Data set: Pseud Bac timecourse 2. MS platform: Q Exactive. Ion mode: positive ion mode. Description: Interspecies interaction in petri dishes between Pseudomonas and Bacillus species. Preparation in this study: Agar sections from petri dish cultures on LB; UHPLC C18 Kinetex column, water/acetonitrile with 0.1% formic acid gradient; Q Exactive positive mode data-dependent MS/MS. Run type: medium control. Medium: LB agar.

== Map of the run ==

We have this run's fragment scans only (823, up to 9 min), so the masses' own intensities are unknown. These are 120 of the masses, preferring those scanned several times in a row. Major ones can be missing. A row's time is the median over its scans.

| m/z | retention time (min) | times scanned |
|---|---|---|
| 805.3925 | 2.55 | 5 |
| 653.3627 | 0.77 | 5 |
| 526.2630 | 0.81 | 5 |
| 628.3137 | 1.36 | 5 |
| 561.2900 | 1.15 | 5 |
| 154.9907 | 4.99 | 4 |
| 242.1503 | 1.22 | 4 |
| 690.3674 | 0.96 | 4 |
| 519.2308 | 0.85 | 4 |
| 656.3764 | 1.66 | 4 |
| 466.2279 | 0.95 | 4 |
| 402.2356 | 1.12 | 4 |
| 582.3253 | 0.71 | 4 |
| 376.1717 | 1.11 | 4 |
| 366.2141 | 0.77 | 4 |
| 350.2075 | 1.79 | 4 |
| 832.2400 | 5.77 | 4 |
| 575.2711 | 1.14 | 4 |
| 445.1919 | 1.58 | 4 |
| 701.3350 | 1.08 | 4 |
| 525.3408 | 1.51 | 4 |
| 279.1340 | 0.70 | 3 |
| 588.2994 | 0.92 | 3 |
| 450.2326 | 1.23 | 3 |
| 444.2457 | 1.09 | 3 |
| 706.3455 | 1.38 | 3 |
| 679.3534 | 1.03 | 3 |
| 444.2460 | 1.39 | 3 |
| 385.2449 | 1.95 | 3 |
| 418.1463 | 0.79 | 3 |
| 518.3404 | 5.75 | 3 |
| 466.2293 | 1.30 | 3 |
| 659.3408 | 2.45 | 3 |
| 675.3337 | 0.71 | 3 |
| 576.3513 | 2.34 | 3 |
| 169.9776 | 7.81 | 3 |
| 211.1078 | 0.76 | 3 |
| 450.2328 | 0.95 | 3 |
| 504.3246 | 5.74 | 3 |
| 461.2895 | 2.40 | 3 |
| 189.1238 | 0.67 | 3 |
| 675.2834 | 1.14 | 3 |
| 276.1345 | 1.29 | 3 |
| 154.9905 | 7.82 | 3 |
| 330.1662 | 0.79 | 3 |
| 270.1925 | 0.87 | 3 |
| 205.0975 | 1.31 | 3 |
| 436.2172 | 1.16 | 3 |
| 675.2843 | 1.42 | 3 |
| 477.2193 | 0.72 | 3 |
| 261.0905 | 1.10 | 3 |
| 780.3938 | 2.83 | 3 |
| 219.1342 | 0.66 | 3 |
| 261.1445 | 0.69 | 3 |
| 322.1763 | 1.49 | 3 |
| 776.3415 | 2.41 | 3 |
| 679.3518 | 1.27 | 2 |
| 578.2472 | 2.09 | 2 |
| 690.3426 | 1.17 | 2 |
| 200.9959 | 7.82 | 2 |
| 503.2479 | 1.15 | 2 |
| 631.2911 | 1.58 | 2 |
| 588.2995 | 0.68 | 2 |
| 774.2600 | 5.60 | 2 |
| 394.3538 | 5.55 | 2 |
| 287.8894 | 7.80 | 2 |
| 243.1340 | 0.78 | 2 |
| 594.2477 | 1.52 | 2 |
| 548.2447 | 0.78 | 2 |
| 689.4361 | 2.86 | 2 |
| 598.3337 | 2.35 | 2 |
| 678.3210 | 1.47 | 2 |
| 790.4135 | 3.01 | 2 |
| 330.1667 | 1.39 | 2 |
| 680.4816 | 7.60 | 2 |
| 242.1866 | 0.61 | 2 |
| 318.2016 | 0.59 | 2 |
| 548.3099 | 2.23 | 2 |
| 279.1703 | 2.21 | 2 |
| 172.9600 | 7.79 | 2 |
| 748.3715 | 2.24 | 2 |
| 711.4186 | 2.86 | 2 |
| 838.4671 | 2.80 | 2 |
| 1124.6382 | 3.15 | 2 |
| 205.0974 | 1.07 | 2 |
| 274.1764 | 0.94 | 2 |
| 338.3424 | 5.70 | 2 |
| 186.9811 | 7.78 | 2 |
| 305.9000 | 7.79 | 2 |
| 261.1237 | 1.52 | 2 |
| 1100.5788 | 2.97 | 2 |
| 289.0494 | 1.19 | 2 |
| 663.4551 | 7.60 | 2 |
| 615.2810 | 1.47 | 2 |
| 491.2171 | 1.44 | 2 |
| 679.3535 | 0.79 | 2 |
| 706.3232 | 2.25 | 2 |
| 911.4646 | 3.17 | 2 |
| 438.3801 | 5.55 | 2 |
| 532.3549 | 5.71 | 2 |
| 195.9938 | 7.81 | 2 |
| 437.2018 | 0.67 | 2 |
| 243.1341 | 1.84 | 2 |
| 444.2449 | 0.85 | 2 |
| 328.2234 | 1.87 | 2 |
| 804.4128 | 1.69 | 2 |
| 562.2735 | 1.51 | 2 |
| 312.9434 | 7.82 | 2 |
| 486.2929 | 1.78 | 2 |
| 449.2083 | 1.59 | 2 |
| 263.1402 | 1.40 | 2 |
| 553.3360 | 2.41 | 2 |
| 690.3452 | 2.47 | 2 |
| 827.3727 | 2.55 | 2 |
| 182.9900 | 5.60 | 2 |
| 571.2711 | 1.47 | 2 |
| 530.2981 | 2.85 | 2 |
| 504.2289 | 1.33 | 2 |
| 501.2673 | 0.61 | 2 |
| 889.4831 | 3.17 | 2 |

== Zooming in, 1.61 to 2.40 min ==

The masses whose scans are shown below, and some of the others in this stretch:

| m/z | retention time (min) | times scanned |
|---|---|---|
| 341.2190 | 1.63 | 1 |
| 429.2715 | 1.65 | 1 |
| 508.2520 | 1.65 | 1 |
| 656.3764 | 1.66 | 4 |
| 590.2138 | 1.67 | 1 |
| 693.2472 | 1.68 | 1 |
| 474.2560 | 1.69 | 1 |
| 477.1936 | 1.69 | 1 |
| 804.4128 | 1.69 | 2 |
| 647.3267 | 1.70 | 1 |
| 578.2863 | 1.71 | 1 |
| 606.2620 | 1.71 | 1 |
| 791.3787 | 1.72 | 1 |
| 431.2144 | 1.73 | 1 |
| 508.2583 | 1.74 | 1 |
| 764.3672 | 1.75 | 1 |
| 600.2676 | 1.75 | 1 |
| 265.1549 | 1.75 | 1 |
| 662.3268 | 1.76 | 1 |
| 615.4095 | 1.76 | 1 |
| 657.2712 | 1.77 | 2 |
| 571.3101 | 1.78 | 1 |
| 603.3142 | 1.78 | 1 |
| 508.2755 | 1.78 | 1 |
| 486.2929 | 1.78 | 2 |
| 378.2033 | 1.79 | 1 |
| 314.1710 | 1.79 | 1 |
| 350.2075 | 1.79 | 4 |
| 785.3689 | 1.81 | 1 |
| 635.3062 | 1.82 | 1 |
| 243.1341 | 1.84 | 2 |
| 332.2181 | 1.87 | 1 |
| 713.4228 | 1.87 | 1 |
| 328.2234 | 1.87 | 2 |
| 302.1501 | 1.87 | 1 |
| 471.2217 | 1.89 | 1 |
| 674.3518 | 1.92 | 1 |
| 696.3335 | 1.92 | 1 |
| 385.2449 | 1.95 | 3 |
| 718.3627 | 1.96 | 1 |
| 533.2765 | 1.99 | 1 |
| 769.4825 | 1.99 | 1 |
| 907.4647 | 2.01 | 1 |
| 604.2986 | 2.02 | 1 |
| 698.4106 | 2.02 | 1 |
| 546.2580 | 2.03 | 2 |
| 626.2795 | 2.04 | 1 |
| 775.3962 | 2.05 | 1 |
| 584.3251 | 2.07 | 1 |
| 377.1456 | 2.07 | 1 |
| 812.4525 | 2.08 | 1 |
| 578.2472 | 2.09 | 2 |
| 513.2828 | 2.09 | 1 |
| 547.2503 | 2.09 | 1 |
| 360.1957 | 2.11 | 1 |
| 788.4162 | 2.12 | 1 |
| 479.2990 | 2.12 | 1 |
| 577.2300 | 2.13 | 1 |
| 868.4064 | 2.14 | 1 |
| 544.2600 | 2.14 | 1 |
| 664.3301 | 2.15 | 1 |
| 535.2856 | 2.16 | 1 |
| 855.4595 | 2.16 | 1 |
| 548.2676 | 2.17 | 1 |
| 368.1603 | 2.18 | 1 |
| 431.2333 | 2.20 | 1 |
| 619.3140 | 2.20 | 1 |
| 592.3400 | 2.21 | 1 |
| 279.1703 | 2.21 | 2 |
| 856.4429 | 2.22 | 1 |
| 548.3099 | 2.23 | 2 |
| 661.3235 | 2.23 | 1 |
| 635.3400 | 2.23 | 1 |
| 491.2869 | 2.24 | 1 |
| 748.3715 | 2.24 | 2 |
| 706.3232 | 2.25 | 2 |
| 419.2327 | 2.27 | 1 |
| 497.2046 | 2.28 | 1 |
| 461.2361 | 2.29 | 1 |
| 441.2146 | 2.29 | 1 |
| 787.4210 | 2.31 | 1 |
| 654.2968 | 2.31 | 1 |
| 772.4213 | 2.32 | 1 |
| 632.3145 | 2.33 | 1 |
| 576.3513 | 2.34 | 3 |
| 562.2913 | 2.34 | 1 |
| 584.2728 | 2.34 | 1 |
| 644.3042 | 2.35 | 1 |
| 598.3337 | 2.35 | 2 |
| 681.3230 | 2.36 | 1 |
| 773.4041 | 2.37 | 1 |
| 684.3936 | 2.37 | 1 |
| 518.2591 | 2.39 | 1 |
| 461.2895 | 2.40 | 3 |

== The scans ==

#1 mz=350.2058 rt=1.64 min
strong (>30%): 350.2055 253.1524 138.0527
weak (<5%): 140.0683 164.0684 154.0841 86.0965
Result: C16H29N3NaO4+; most likely C16H29N3O4 as [M+Na]+. No structure assigned. Class: Carboxylic acids and derivatives.
Structure candidates for C16H29N3O4 [M+Na]+, most likely first:
- Val-Leu-Pro, CC(C)CC(NC(=O)C(N)C(C)C)C(=O)N1CCCC1C(=O)O: 0.22
- Val-Ile-Pro, CCC(C)C(NC(=O)C(N)C(C)C)C(=O)N1CCCC1C(=O)O: 0.14
- none of these: 0.64
Annotated peaks:
- 138.0527 C5H9NNaO2+
- 140.0683 C5H11NNaO2+
- 154.0841 C6H13NNaO2+
- 164.0684 C7H11NNaO2+
- 253.1524 C11H22N2NaO3+ (C5H7NO lost)
- 350.2055 C16H29N3NaO4+ (precursor)

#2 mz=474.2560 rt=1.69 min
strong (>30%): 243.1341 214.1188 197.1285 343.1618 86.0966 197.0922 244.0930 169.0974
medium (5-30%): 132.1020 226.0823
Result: C20H36N5O8+; most likely C20H35N5O8 as [M+H]+. No structure assigned.
Structure candidates for C20H35N5O8 [M+H]+, most likely first:
- CC(C)CC(NC(=O)C(CCC(=O)O)NC(=O)C(CC(N)=O)NC(=O)C(N)C(C)C)C(=O)O (in silico): 0.10
- CCC(C)C(NC(=O)C(CCC(=O)O)NC(=O)C(CC(N)=O)NC(=O)C(N)C(C)C)C(=O)O (in silico): 0.05
- none of these: 0.85
Annotated peaks:
- 86.0966 C5H12N+
- 132.1020 C6H14NO2+
- 169.0974 C8H13N2O2+
- 197.0922 C9H13N2O3+
- 197.1285 C10H17N2O2+
- 214.1188 C9H16N3O3+
- 226.0823 C9H12N3O4+
- 243.1341 C11H19N2O4+
- 244.0930 C9H14N3O5+
- 343.1618 C14H23N4O6+

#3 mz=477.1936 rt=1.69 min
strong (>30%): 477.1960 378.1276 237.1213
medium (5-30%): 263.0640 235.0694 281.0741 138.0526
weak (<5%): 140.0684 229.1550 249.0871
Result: Composition C20H30N4NaO8+; not identified further. Class: Polypeptides. May be an in-source fragment.
Annotated peaks:
- 138.0526 C5H9NNaO2+
- 140.0684 C5H11NNaO2+
- 235.0694 C9H12N2NaO4+
- 237.1213 C10H18N2NaO3+
- 249.0871 C12H13N2O4+
- 477.1960 C20H30N4NaO8+ (precursor)

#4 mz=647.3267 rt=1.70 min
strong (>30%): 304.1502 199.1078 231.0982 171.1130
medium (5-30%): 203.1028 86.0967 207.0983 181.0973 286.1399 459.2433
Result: C27H47N6O12+; most likely C27H46N6O12 as [M+H]+. No structure assigned. Class: Polypeptides.
Annotated peaks:
- 86.0967 C5H12N+
- 171.1130 C8H15N2O2+
- 181.0973 C9H13N2O2+
- 199.1078 C9H15N2O3+
- 203.1028 C8H15N2O4+
- 286.1399 C12H20N3O5+
- 304.1502 C12H22N3O6+

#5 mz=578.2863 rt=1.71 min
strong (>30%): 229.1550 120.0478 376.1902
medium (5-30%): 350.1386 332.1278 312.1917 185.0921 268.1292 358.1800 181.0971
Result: C24H44N5O9S+; most likely C24H43N5O9S as [M+H]+. No structure assigned. Class: Polypeptides.
Annotated peaks:
- 120.0478 C4H10NOS+
- 181.0971 C9H13N2O2+
- 185.0921 C8H13N2O3+
- 229.1550 C11H21N2O3+
- 268.1292 C12H18N3O4+
- 312.1917 C15H26N3O4+
- 332.1278 C13H22N3O5S+
- 350.1386 C13H24N3O6S+
- 358.1800 C16H28N3O4S+
- 376.1902 C16H30N3O5S+

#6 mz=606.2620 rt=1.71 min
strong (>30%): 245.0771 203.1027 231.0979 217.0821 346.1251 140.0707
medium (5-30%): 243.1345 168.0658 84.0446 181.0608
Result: C24H40N5O13+; most likely C24H39N5O13 as [M+H]+. No structure assigned. Class: Carboxylic acids and derivatives.
Annotated peaks:
- 84.0446 C4H6NO+
- 140.0707 C7H10NO2+
- 168.0658 C8H10NO3+
- 181.0608 C8H9N2O3+
- 203.1027 C8H15N2O4+
- 217.0821 C8H13N2O5+
- 231.0979 C9H15N2O5+
- 243.1345 C11H19N2O4+
- 245.0771 C9H13N2O6+
- 346.1251 C13H20N3O8+

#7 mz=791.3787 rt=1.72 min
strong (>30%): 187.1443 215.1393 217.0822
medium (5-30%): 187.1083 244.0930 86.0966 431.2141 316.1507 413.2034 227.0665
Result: C32H55N8O15+; most likely C32H54N8O15 as [M+H]+. No structure assigned. Class: Carboxylic acids and derivatives.
Annotated peaks:
- 86.0966 C5H12N+
- 187.1083 C8H15N2O3+
- 187.1443 C9H19N2O2+
- 215.1393 C10H19N2O3+

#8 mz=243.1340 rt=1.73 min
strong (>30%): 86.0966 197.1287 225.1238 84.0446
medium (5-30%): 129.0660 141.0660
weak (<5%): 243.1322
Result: Composition C11H19N2O4+; not identified further. Class: Carboxylic acids and derivatives.
Annotated peaks:
- 84.0446 C4H6NO+
- 86.0966 C5H12N+
- 129.0660 C5H9N2O2+
- 141.0660 C6H9N2O2+
- 197.1287 C10H17N2O2+ (CH2O2 lost)
- 225.1238 C11H17N2O3+ (H2O lost)
- 243.1322 C11H19N2O4+ (precursor)

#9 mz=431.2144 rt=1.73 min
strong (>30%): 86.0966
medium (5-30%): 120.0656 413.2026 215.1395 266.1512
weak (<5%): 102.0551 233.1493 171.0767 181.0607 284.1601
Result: Best ion formula, uncertain: C18H31N4O8+.
Annotated peaks:
- 86.0966 C5H12N+
- 102.0551 C4H8NO2+
- 120.0656 C4H10NO3+
- 215.1395 C10H19N2O3+
- 266.1512 C13H20N3O3+
- 413.2026 C18H29N4O7+ (H2O lost)

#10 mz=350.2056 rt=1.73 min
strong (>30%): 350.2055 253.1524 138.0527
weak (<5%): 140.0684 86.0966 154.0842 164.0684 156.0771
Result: C16H29N3NaO4+; most likely C16H29N3O4 as [M+Na]+. No structure assigned. Class: Carboxylic acids and derivatives.
Structure candidates for C16H29N3O4 [M+Na]+, most likely first:
- Val-Leu-Pro, CC(C)CC(NC(=O)C(N)C(C)C)C(=O)N1CCCC1C(=O)O: 0.22
- Val-Ile-Pro, CCC(C)C(NC(=O)C(N)C(C)C)C(=O)N1CCCC1C(=O)O: 0.14
- none of these: 0.64
Annotated peaks:
- 86.0966 C5H12N+
- 138.0527 C5H9NNaO2+
- 140.0684 C5H11NNaO2+
- 154.0842 C6H13NNaO2+
- 164.0684 C7H11NNaO2+
- 253.1524 C11H22N2NaO3+ (C5H7NO lost)
- 350.2055 C16H29N3NaO4+ (precursor)

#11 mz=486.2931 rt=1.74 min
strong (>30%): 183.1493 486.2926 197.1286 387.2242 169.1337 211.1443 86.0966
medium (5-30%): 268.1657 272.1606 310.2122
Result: C22H40N5O7+; most likely C22H39N5O7 as [M+H]+. No structure assigned. Class: Polypeptides.
Annotated peaks:
- 86.0966 C5H12N+
- 169.1337 C9H17N2O+
- 183.1493 C10H19N2O+
- 197.1286 C10H17N2O2+
- 211.1443 C11H19N2O2+
- 268.1657 C13H22N3O3+
- 272.1606 C12H22N3O4+
- 310.2122 C16H28N3O3+
- 387.2242 C17H31N4O6+ (C5H9NO lost)
- 486.2926 C22H40N5O7+ (precursor)

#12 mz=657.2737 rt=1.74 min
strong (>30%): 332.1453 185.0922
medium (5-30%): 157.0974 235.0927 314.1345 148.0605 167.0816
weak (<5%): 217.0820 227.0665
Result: Composition C27H41N6O13+; not identified further. Class: Peptidomimetics.
Annotated peaks:
- 148.0605 C5H10NO4+
- 157.0974 C7H13N2O2+
- 167.0816 C8H11N2O2+
- 185.0922 C8H13N2O3+
- 314.1345 C13H20N3O6+

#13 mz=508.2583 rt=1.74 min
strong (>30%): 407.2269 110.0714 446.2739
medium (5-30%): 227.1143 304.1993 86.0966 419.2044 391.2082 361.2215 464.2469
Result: By mass alone: 86.0966 C5H12N+. No formula scored well. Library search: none.

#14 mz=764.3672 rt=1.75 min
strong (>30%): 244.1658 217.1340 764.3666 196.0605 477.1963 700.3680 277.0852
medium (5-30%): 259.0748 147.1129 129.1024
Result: C35H54N7O10S+; most likely C35H53N7O10S as [M+H]+. No structure assigned. Class: Polypeptides.
Structure candidates for C35H53N7O10S [M+H]+, most likely first:
- CS(=O)CCC(NC(=O)C(N)CCC(=O)O)C(=O)N1CCCC1C(=O)NC(Cc1ccccc1)C(=O)N1CCCC1C(=O)NC(CCCCN)C(=O)O (in silico): 0.23
- none of these: 0.77
Annotated peaks:
- 129.1024 C6H13N2O+
- 147.1129 C6H15N2O2+
- 217.1340 C13H17N2O+
- 244.1658 C11H22N3O3+
- 764.3666 C35H54N7O10S+ (precursor)

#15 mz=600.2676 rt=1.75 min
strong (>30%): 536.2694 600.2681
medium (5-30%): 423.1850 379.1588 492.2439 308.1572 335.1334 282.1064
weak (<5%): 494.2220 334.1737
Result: Comes out with scan 5, and the two masses fit one molecule, C24H43N5O9S, as [M+H]+ there and [M+Na]+ here. That would make the ion C24H43N5NaO9S+.
Annotated peaks:
- 536.2694 C23H39N5NaO8+ (CH4OS lost)
- 600.2681 C24H43N5NaO9S+ (precursor)

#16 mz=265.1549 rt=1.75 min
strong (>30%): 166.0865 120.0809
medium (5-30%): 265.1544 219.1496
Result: Tentatively 2-(5-aminopentanoylamino)-3-phenylpropanoic acid, NCCCCC(=O)NC(Cc1ccccc1)C(=O)O or a related isomer (C14H20N2O3, [M+H]+). Class: Carboxylic acids and derivatives.
Structure candidates for C14H20N2O3 [M+H]+, most likely first:
- 2-(5-aminopentanoylamino)-3-phenylpropanoic acid, NCCCCC(=O)NC(Cc1ccccc1)C(=O)O: 0.24
- 2-(4-aminopentanoylamino)-3-phenylpropanoic acid, CC(N)CCC(=O)NC(Cc1ccccc1)C(=O)O: 0.11
- 2-[(4-amino-2-methylbutanoyl)amino]-3-phenylpropanoic acid, CC(CCN)C(=O)NC(Cc1ccccc1)C(=O)O: 0.04
- none of these: 0.61
Annotated peaks:
- 120.0809 C8H10N+
- 166.0865 C9H12NO2+ (C5H9NO lost)
- 219.1496 C13H19N2O+ (CH2O2 lost)
- 265.1544 C14H21N2O3+ (precursor)

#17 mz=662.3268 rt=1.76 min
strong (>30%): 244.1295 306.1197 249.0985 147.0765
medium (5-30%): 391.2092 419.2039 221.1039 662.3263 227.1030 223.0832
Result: C29H44N9O9+; most likely C29H43N9O9 as [M+H]+. No structure assigned. Class: Polypeptides.
Structure candidates for C29H43N9O9 [M+H]+, most likely first:
- CC(C)CC(NC(=O)CNC(=O)C(Cc1cnc[nH]1)NC(=O)C1CCC(=O)N1)C(=O)N1CCCC1C(=O)NC(CCC(N)=O)C(=O)O (in silico): 0.12
- CCC(C)C(NC(=O)CNC(=O)C(Cc1cnc[nH]1)NC(=O)C1CCC(=O)N1)C(=O)N1CCCC1C(=O)NC(CCC(N)=O)C(=O)O (in silico): 0.09
- none of these: 0.79
Annotated peaks:
- 147.0765 C5H11N2O3+
- 221.1039 C10H13N4O2+
- 223.0832 C9H11N4O3+
- 662.3263 C29H44N9O9+ (precursor)

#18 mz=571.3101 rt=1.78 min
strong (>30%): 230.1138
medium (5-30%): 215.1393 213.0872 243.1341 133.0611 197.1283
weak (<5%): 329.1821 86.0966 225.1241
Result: C25H43N6O9+; most likely C25H42N6O9 as [M+H]+. No structure assigned. Class: Polypeptides.
Structure candidates for C25H42N6O9 [M+H]+, most likely first:
- CCC(C)C(NC(=O)C(N)CCC(=O)O)C(=O)NC(C(=O)N1CCCC1C(=O)NC(CC(N)=O)C(=O)O)C(C)C: 0.49
- none of these: 0.51
Annotated peaks:
- 133.0611 C4H9N2O3+
- 197.1283 C10H17N2O2+
- 215.1393 C10H19N2O3+
- 230.1138 C9H16N3O4+

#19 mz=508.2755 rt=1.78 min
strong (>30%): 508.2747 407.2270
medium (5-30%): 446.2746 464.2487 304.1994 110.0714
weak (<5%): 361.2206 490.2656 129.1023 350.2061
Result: Comes out with scan 11, and together they fit one molecule, C22H39N5O7, as [M+H]+ there and [M+Na]+ here. The ion is then C22H39N5NaO7+.
Annotated peaks:
- 110.0714 C5H8N3+
- 129.1023 C6H13N2O+
- 446.2746 C21H37N5NaO4+ (CH2O3 lost)
- 490.2656 C22H37N5NaO6+ (H2O lost)
- 508.2747 C22H39N5NaO7+ (precursor)

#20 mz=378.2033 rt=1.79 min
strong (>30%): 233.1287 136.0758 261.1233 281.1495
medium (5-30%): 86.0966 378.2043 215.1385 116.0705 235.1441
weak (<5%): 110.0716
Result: C19H28N3O5+; most likely C19H27N3O5 as [M+H]+. No structure assigned.
Structure candidates for C19H27N3O5 [M+H]+, most likely first:
- Pro-Tyr-Val, CC(C)C(NC(=O)C(Cc1ccc(O)cc1)NC(=O)C1CCCN1)C(=O)O: 0.48
- none of these: 0.52
Annotated peaks:
- 86.0966 C5H12N+
- 110.0716 C5H8N3+
- 116.0705 C5H10NO2+
- 136.0758 C8H10NO+
- 215.1385 C10H19N2O3+
- 233.1287 C13H17N2O2+
- 235.1441 C13H19N2O2+
- 261.1233 C14H17N2O3+
- 281.1495 C14H21N2O4+ (C5H7NO lost)
- 378.2043 C19H28N3O5+ (precursor)

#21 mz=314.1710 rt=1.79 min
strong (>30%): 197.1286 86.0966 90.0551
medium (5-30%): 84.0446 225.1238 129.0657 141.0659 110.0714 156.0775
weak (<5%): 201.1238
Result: Composition C14H24N3O5+; not identified further.
Annotated peaks:
- 84.0446 C4H6NO+
- 86.0966 C5H12N+
- 90.0551 C3H8NO2+
- 110.0714 C5H8N3+
- 129.0657 C5H9N2O2+
- 141.0659 C6H9N2O2+
- 156.0775 C6H10N3O2+
- 197.1286 C10H17N2O2+
- 201.1238 C9H17N2O3+
- 225.1238 C11H17N2O3+ (C3H7NO2 lost)

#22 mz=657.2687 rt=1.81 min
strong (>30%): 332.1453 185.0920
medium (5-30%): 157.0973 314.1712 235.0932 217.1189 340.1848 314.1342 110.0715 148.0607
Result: C27H41N6O13+; most likely C27H40N6O13 as [M+H]+. No structure assigned.
Structure candidates for C27H40N6O13 [M+H]+, most likely first:
- CC(C)C(NC(=O)C(CC(=O)O)NC(=O)C1CCC(=O)N1)C(=O)N1CCCC1C(=O)NC(CO)C(=O)NC(CCC(=O)O)C(=O)O (in silico): 0.22
- none of these: 0.78
Annotated peaks:
- 110.0715 C5H8N3+
- 148.0607 C5H10NO4+
- 157.0973 C7H13N2O2+
- 185.0920 C8H13N2O3+
- 314.1342 C13H20N3O6+
- 314.1712 C14H24N3O5+

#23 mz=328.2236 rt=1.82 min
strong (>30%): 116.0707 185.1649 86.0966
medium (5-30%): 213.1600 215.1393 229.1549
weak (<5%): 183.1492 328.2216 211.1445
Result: Elutes with scan 1, and the two masses fit one molecule, C16H29N3O4, as [M+Na]+ there and [M+H]+ here. So this ion is probably C16H30N3O4+.
Structure candidates for C16H29N3O4 [M+H]+, most likely first:
- Ile-Val-Pro, CCC(C)C(N)C(=O)NC(C(=O)N1CCCC1C(=O)O)C(C)C: 0.10
- Val-Ile-Pro, CCC(C)C(NC(=O)C(N)C(C)C)C(=O)N1CCCC1C(=O)O: 0.08
- Leu-Val-Pro, CC(C)CC(N)C(=O)NC(C(=O)N1CCCC1C(=O)O)C(C)C: 0.06
- Val-Leu-Pro, CC(C)CC(NC(=O)C(N)C(C)C)C(=O)N1CCCC1C(=O)O: 0.04
- none of these: 0.72
Annotated peaks:
- 86.0966 C5H12N+
- 116.0707 C5H10NO2+
- 183.1492 C10H19N2O+
- 185.1649 C10H21N2O+
- 213.1600 C11H21N2O2+
- 215.1393 C10H19N2O3+
- 229.1549 C11H21N2O3+ (C5H9NO lost)
- 328.2216 C16H30N3O4+ (precursor)

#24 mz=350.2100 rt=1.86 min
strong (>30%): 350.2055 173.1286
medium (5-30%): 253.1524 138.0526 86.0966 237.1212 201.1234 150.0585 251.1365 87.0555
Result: By mass alone: 87.0555 C3H7N2O+, 86.0966 C5H12N+. No formula scored well. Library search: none.

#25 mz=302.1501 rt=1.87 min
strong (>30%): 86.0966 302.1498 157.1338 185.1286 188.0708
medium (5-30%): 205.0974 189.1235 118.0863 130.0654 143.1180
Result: Tentatively prolyltryptophan, O=C(O)C(Cc1c[nH]c2ccccc12)NC(=O)C1CCCN1 or a related isomer (C16H19N3O3, [M+H]+). Class: Carboxylic acids and derivatives.
Annotated peaks:
- 86.0966 C5H12N+
- 118.0863 C5H12NO2+
- 130.0654 C9H8N+
- 143.1180 C7H15N2O+
- 188.0708 C11H10NO2+
- 205.0974 C11H13N2O2+ (C5H7NO lost)
- 302.1498 C16H20N3O3+ (precursor)

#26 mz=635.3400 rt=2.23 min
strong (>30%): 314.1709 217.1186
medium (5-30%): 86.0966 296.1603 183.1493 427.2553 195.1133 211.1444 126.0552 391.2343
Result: C30H47N6O9+; most likely C30H46N6O9 as [M+H]+. No structure assigned. Class: Polypeptides.
Structure candidates for C30H46N6O9 [M+H]+, most likely first:
- CC(C)CC(NC(=O)C1CCCN1C(=O)C1CCC(=O)N1)C(=O)N1CCCC1C(=O)N1CCCC1C(=O)NC(C(=O)O)C(C)O (in silico): 0.13
- CCC(C)C(NC(=O)C1CCCN1C(=O)C1CCC(=O)N1)C(=O)N1CCCC1C(=O)N1CCCC1C(=O)NC(C(=O)O)C(C)O (in silico): 0.03
- none of these: 0.84
Annotated peaks:
- 86.0966 C5H12N+
- 126.0552 C6H8NO2+
- 183.1493 C10H19N2O+
- 195.1133 C10H15N2O2+
- 211.1444 C11H19N2O2+
- 296.1603 C14H22N3O4+
- 314.1709 C14H24N3O5+
- 427.2553 C20H35N4O6+

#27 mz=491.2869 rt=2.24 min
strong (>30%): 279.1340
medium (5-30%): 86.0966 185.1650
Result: C25H39N4O6+; most likely C25H38N4O6 as [M+H]+. No structure assigned.
Structure candidates for C25H38N4O6 [M+H]+, most likely first:
- CCC(C)C(NC(=O)C(N)C(C)C)C(=O)N1CCCC1C(=O)NC(Cc1ccc(O)cc1)C(=O)O (in silico): 0.05
- CC(C)CC(N)C(=O)NC(C(=O)N1CCCC1C(=O)NC(Cc1ccc(O)cc1)C(=O)O)C(C)C (in silico): 0.03
- CCC(C)C(N)C(=O)NC(C(=O)N1CCCC1C(=O)NC(Cc1ccc(O)cc1)C(=O)O)C(C)C (in silico): 0.03
- CC(C)CC(NC(=O)C(N)C(C)C)C(=O)N1CCCC1C(=O)NC(Cc1ccc(O)cc1)C(=O)O (in silico): 0.03
- none of these: 0.86
Annotated peaks:
- 86.0966 C5H12N+
- 185.1650 C10H21N2O+
- 279.1340 C14H19N2O4+

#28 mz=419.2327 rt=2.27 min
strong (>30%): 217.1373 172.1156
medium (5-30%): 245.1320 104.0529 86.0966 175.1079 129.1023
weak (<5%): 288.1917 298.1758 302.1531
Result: C18H35N4O5S+; most likely C18H34N4O5S as [M+H]+. No structure assigned. Class: Polypeptides.
Structure candidates for C18H34N4O5S [M+H]+, most likely first:
- CSCCC(N)C(=O)NC(CC(C)C)C(=O)NCC(=O)NC(C(=O)O)C(C)C (in silico): 0.07
- CCC(C)C(NC(=O)C(N)CCSC)C(=O)NCC(=O)NC(C(=O)O)C(C)C (in silico): 0.05
- none of these: 0.88
Annotated peaks:
- 86.0966 C5H12N+
- 104.0529 C4H10NS+
- 129.1023 C6H13N2O+
- 172.1156 C9H18NS+
- 175.1079 C7H15N2O3+
- 217.1373 C10H21N2OS+
- 245.1320 C11H21N2O2S+
- 288.1917 C13H26N3O4+

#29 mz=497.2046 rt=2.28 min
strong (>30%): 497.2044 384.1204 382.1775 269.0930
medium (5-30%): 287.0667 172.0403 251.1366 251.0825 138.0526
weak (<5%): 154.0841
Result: C20H34N4NaO7S+; most likely C20H34N4O7S as [M+Na]+. No structure assigned.
Structure candidates for C20H34N4O7S [M+Na]+, most likely first:
- CCC(C)C(NC(=O)C1CCCN1C(=O)C(CCSC)NC(=O)C(N)CC(=O)O)C(=O)O (in silico): 0.08
- CSCCC(NC(=O)C(N)CC(=O)O)C(=O)N1CCCC1C(=O)NC(CC(C)C)C(=O)O (in silico): 0.06
- none of these: 0.86
Annotated peaks:
- 138.0526 C5H9NNaO2+
- 154.0841 C6H13NNaO2+
- 497.2044 C20H34N4NaO7S+ (precursor)

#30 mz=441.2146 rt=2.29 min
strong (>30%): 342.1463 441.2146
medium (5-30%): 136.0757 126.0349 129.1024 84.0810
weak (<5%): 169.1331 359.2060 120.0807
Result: Appears at about the same time as scan 28, and together they fit one molecule, C18H34N4O5S, as [M+H]+ there and [M+Na]+ here. That would make the ion C18H34N4NaO5S+.
Annotated peaks:
- 84.0810 C5H10N+
- 129.1024 C6H13N2O+
- 136.0757 C8H10NO+
- 441.2146 C18H34N4NaO5S+ (precursor)

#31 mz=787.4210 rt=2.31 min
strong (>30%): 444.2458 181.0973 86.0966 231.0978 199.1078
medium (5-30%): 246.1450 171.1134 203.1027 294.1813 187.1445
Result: C34H59N8O13+; most likely C34H58N8O13 as [M+H]+. No structure assigned.
Annotated peaks:
- 86.0966 C5H12N+
- 171.1134 C8H15N2O2+
- 181.0973 C9H13N2O2+
- 187.1445 C9H19N2O2+
- 199.1078 C9H15N2O3+
- 203.1027 C8H15N2O4+
- 294.1813 C15H24N3O3+

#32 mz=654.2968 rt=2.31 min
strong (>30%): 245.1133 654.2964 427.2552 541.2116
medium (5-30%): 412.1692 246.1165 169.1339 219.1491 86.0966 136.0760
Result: C27H45N5NaO12+; most likely C27H45N5O12 as [M+Na]+. No structure assigned. Another ion of the same compound would help confirm this.
Annotated peaks:
- 86.0966 C5H12N+
- 136.0760 C8H10NO+
- 169.1339 C9H17N2O+
- 219.1491 C13H19N2O+
- 245.1133 C10H17N2O5+
- 654.2964 C27H45N5NaO12+ (precursor)

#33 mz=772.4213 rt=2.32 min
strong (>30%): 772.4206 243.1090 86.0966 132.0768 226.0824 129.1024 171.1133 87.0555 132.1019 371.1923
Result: C33H58N9O12+; most likely C33H57N9O12 as [M+H]+. No structure assigned. Class: Polypeptides.
Annotated peaks:
- 86.0966 C5H12N+
- 87.0555 C3H7N2O+
- 129.1024 C6H13N2O+
- 132.0768 C4H10N3O2+
- 132.1019 C6H14NO2+
- 171.1133 C8H15N2O2+
- 772.4206 C33H58N9O12+ (precursor)

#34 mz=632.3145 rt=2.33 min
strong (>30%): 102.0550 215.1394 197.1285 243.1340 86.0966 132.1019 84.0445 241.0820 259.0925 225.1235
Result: Comes out with scan 32, and together they fit one molecule, C27H45N5O12, as [M+Na]+ there and [M+H]+ here. That would make the ion C27H46N5O12+.
Annotated peaks:
- 84.0445 C4H6NO+
- 86.0966 C5H12N+
- 102.0550 C4H8NO2+
- 132.1019 C6H14NO2+
- 197.1285 C10H17N2O2+
- 215.1394 C10H19N2O3+
- 225.1235 C11H17N2O3+
- 241.0820 C10H13N2O5+
- 243.1340 C11H19N2O4+
- 259.0925 C10H15N2O6+

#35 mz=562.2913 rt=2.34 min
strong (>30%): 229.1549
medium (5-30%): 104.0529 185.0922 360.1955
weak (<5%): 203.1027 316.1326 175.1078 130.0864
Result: C24H44N5O8S+; most likely C24H43N5O8S as [M+H]+. No structure assigned.
Structure candidates for C24H43N5O8S [M+H]+, most likely first:
- CSCCC(NC(=O)C(NC(=O)C(N)C(C)O)C(C)O)C(=O)N1CCCC1C(=O)NC(CC(C)C)C(=O)O (in silico): 0.07
- CCC(C)C(NC(=O)C1CCCN1C(=O)C(CCSC)NC(=O)C(NC(=O)C(N)C(C)O)C(C)O)C(=O)O (in silico): 0.05
- none of these: 0.88
Annotated peaks:
- 104.0529 C4H10NS+
- 185.0922 C8H13N2O3+
- 203.1027 C8H15N2O4+
- 229.1549 C11H21N2O3+
- 316.1326 C13H22N3O4S+
- 360.1955 C16H30N3O4S+

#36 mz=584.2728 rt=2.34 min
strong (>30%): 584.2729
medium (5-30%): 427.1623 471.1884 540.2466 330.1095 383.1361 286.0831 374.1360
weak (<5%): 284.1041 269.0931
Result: Appears at about the same time as scan 35, and together they fit one molecule, C24H43N5O8S, as [M+H]+ there and [M+Na]+ here. That would make the ion C24H43N5NaO8S+.
Annotated peaks:
- 383.1361 C14H24N4NaO5S+
- 584.2729 C24H43N5NaO8S+ (precursor)

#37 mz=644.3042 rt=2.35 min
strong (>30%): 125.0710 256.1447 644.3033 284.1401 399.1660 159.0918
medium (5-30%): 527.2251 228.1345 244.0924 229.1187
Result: C30H42N7O9+; most likely C30H41N7O9 as [M+H]+. No structure assigned. Class: Polypeptides.
Structure candidates for C30H41N7O9 [M+H]+, most likely first:
- CC(C)C(NC(=O)C(CCC(N)=O)NC(=O)C(CC(=O)O)NC(=O)C(Cc1c[nH]c2ccccc12)NC(=O)C1CCCN1)C(=O)O (in silico): 0.20
- none of these: 0.80
Annotated peaks:
- 125.0710 C6H9N2O+
- 159.0918 C10H11N2+
- 228.1345 C10H18N3O3+
- 244.0924 C9H14N3O5+
- 256.1447 C15H18N3O+
- 284.1401 C16H18N3O2+
- 644.3033 C30H42N7O9+ (precursor)

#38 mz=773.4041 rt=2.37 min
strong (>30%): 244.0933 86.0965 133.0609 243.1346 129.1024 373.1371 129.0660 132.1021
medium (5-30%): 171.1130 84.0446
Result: C33H57N8O13+; most likely C33H56N8O13 as [M+H]+. No structure assigned.
Annotated peaks:
- 84.0446 C4H6NO+
- 86.0965 C5H12N+
- 129.0660 C5H9N2O2+
- 129.1024 C6H13N2O+
- 132.1021 C6H14NO2+
- 133.0609 C4H9N2O3+
- 171.1130 C8H15N2O2+

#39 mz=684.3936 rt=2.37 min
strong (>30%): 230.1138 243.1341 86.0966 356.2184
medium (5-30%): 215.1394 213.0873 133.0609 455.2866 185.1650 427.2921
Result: C31H54N7O10+; most likely C31H53N7O10 as [M+H]+. No structure assigned. Class: Carboxylic acids and derivatives.
Annotated peaks:
- 86.0966 C5H12N+
- 133.0609 C4H9N2O3+
- 185.1650 C10H21N2O+
- 215.1394 C10H19N2O3+

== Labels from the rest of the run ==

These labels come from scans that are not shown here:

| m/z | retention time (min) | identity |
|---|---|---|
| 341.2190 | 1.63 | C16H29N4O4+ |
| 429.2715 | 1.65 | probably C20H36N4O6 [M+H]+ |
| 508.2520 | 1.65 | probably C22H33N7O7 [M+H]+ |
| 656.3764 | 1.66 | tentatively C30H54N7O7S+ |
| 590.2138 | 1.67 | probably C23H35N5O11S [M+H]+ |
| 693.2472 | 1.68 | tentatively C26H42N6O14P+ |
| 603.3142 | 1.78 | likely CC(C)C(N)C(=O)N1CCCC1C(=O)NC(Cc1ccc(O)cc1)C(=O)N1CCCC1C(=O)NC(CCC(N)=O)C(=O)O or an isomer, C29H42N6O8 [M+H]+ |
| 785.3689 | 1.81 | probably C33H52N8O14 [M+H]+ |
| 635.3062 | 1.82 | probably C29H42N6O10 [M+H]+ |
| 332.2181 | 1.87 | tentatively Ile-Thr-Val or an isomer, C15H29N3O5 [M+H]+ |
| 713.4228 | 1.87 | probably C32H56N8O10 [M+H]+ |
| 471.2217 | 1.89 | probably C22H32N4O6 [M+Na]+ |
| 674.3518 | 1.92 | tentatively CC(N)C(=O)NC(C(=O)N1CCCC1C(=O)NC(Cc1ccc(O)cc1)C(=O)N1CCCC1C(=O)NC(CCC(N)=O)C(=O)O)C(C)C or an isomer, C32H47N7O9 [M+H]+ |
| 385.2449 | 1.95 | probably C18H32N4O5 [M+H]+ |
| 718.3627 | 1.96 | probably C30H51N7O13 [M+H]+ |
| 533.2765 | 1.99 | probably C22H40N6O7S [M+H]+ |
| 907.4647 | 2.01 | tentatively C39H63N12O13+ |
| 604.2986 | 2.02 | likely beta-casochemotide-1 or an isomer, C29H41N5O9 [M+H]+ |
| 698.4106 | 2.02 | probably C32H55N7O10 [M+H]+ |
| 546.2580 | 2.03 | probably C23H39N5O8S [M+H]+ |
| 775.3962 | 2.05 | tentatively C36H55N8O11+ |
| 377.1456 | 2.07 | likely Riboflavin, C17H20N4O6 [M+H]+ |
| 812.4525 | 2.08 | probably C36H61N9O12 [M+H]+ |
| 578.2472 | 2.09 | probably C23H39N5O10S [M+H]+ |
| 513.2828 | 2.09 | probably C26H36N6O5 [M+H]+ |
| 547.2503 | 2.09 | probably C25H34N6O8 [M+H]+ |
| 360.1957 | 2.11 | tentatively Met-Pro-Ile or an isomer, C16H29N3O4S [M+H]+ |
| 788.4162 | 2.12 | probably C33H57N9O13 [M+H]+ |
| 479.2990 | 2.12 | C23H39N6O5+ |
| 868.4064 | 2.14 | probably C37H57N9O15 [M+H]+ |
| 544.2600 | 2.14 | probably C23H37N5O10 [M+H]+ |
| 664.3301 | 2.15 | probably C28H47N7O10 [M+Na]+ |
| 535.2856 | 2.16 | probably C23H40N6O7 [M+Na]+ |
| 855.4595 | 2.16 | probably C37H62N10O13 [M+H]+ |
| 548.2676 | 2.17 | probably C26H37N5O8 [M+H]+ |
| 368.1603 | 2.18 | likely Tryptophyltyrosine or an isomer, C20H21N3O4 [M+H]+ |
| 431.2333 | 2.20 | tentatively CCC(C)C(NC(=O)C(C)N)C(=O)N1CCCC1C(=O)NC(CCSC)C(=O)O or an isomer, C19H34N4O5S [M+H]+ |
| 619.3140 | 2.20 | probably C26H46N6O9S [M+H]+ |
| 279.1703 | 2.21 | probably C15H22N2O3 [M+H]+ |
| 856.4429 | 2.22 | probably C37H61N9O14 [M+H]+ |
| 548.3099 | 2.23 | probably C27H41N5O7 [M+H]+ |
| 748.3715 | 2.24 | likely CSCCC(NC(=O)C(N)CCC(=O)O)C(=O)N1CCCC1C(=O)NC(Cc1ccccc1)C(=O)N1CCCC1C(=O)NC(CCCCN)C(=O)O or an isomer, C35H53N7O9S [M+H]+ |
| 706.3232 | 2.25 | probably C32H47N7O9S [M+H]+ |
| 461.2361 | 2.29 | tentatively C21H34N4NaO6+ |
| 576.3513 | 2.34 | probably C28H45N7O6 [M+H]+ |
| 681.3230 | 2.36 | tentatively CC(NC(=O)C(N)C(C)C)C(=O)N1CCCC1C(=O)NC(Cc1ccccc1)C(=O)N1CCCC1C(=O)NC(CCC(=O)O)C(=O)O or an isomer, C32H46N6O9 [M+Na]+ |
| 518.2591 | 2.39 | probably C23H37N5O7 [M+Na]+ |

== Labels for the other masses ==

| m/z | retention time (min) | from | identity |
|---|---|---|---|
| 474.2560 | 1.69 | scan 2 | probably C20H35N5O8 [M+H]+ |
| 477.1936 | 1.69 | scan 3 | C20H30N4NaO8+ |
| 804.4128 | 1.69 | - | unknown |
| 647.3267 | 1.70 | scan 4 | probably C27H46N6O12 [M+H]+ |
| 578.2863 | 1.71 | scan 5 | probably C24H43N5O9S [M+H]+ |
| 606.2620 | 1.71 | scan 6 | probably C24H39N5O13 [M+H]+ |
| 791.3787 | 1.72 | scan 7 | probably C32H54N8O15 [M+H]+ |
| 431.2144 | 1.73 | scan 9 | tentatively C18H31N4O8+ |
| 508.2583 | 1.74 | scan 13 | unknown |
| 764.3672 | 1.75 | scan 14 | probably C35H53N7O10S [M+H]+ |
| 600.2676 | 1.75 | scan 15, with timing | probably [M+Na]+ of the molecule that gives 578.2863 (C24H43N5O9S) |
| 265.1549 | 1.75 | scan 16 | tentatively 2-(5-aminopentanoylamino)-3-phenylpropanoic acid or an isomer, C14H20N2O3 [M+H]+ |
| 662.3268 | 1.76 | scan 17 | probably C29H43N9O9 [M+H]+ |
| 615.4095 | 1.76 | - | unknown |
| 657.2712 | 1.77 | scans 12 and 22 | probably C27H40N6O13 [M+H]+ |
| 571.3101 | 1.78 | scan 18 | probably C25H42N6O9 [M+H]+ |
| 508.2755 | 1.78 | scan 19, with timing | probably [M+Na]+ of the molecule that gives 486.2929 (C22H39N5O7) |
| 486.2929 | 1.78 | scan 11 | probably C22H39N5O7 [M+H]+ |
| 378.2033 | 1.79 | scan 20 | probably C19H27N3O5 [M+H]+ |
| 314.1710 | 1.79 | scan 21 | C14H24N3O5+ |
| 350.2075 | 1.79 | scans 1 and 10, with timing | probably [M+Na]+ of the molecule that gives 328.2234 (C16H29N3O4) |
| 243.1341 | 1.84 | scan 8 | C11H19N2O4+ |
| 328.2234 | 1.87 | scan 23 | probably C16H29N3O4 [M+H]+ |
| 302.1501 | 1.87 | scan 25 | tentatively prolyltryptophan or an isomer, C16H19N3O3 [M+H]+ |
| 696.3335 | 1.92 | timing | probably [M+Na]+ of the molecule that gives 674.3518 (C32H47N7O9) |
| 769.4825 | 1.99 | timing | probably [2M+H]+ of the molecule that gives 385.2449 (C18H32N4O5) |
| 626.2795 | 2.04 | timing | probably [M+Na]+ of the molecule that gives 604.2986 (likely beta-casochemotide-1 or an isomer) |
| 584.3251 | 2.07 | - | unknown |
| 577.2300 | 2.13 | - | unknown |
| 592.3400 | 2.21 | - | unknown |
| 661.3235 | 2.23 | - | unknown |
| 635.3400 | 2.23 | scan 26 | probably C30H46N6O9 [M+H]+ |
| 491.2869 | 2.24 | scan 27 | probably C25H38N4O6 [M+H]+ |
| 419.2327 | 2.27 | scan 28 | probably C18H34N4O5S [M+H]+ |
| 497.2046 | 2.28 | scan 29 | probably C20H34N4O7S [M+Na]+ |
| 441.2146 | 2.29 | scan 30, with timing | probably [M+Na]+ of the molecule that gives 419.2327 (C18H34N4O5S) |
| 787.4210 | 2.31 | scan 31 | probably C34H58N8O13 [M+H]+ |
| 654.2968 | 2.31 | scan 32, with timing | probably [M+Na]+ of the molecule that gives 632.3145 (C27H45N5O12) |
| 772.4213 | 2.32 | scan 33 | probably C33H57N9O12 [M+H]+ |
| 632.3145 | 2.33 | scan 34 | probably C27H45N5O12 [M+H]+ |
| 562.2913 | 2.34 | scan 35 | probably C24H43N5O8S [M+H]+ |
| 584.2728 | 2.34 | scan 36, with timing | probably [M+Na]+ of the molecule that gives 562.2913 (C24H43N5O8S) |
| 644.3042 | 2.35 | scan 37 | probably C30H41N7O9 [M+H]+ |
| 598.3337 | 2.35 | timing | probably [M+Na]+ of the molecule that gives 576.3513 (C28H45N7O6) |
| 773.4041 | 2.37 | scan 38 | probably C33H56N8O13 [M+H]+ |
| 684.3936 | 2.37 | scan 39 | probably C31H53N7O10 [M+H]+ |
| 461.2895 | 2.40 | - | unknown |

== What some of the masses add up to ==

- At 1.71 min, 2 masses probably come from one molecule, C24H43N5O9S: 578.2863 [M+H]+ and 600.2676 [M+Na]+.
- At 1.78 min, 2 masses probably come from one molecule, C22H39N5O7: 486.2929 [M+H]+ and 508.2755 [M+Na]+.
- At 1.87 min, 2 masses probably come from one molecule, C16H29N3O4: 328.2234 [M+H]+ and 350.2075 [M+Na]+.
- At 1.92 min, 2 masses probably come from one molecule, tentatively CC(N)C(=O)NC(C(=O)N1CCCC1C(=O)NC(Cc1ccc(O)cc1)C(=O)N1CCCC1C(=O)NC(CCC(N)=O)C(=O)O)C(C)C or an isomer (C32H47N7O9): 674.3518 [M+H]+ and 696.3335 [M+Na]+.
- At 1.95 min, 2 masses probably come from one molecule, C18H32N4O5: 385.2449 [M+H]+ and 769.4825 [2M+H]+.
- At 2.02 min, 2 masses probably come from one molecule, likely beta-casochemotide-1 or an isomer (C29H41N5O9): 604.2986 [M+H]+ and 626.2795 [M+Na]+.
- At 2.27 min, 2 masses probably come from one molecule, C18H34N4O5S: 419.2327 [M+H]+ and 441.2146 [M+Na]+.
- At 2.33 min, 2 masses probably come from one molecule, C27H45N5O12: 632.3145 [M+H]+ and 654.2968 [M+Na]+.
- At 2.34 min, 2 masses probably come from one molecule, C28H45N7O6: 576.3513 [M+H]+ and 598.3337 [M+Na]+.
- At 2.34 min, 2 masses probably come from one molecule, C24H43N5O8S: 562.2913 [M+H]+ and 584.2728 [M+Na]+.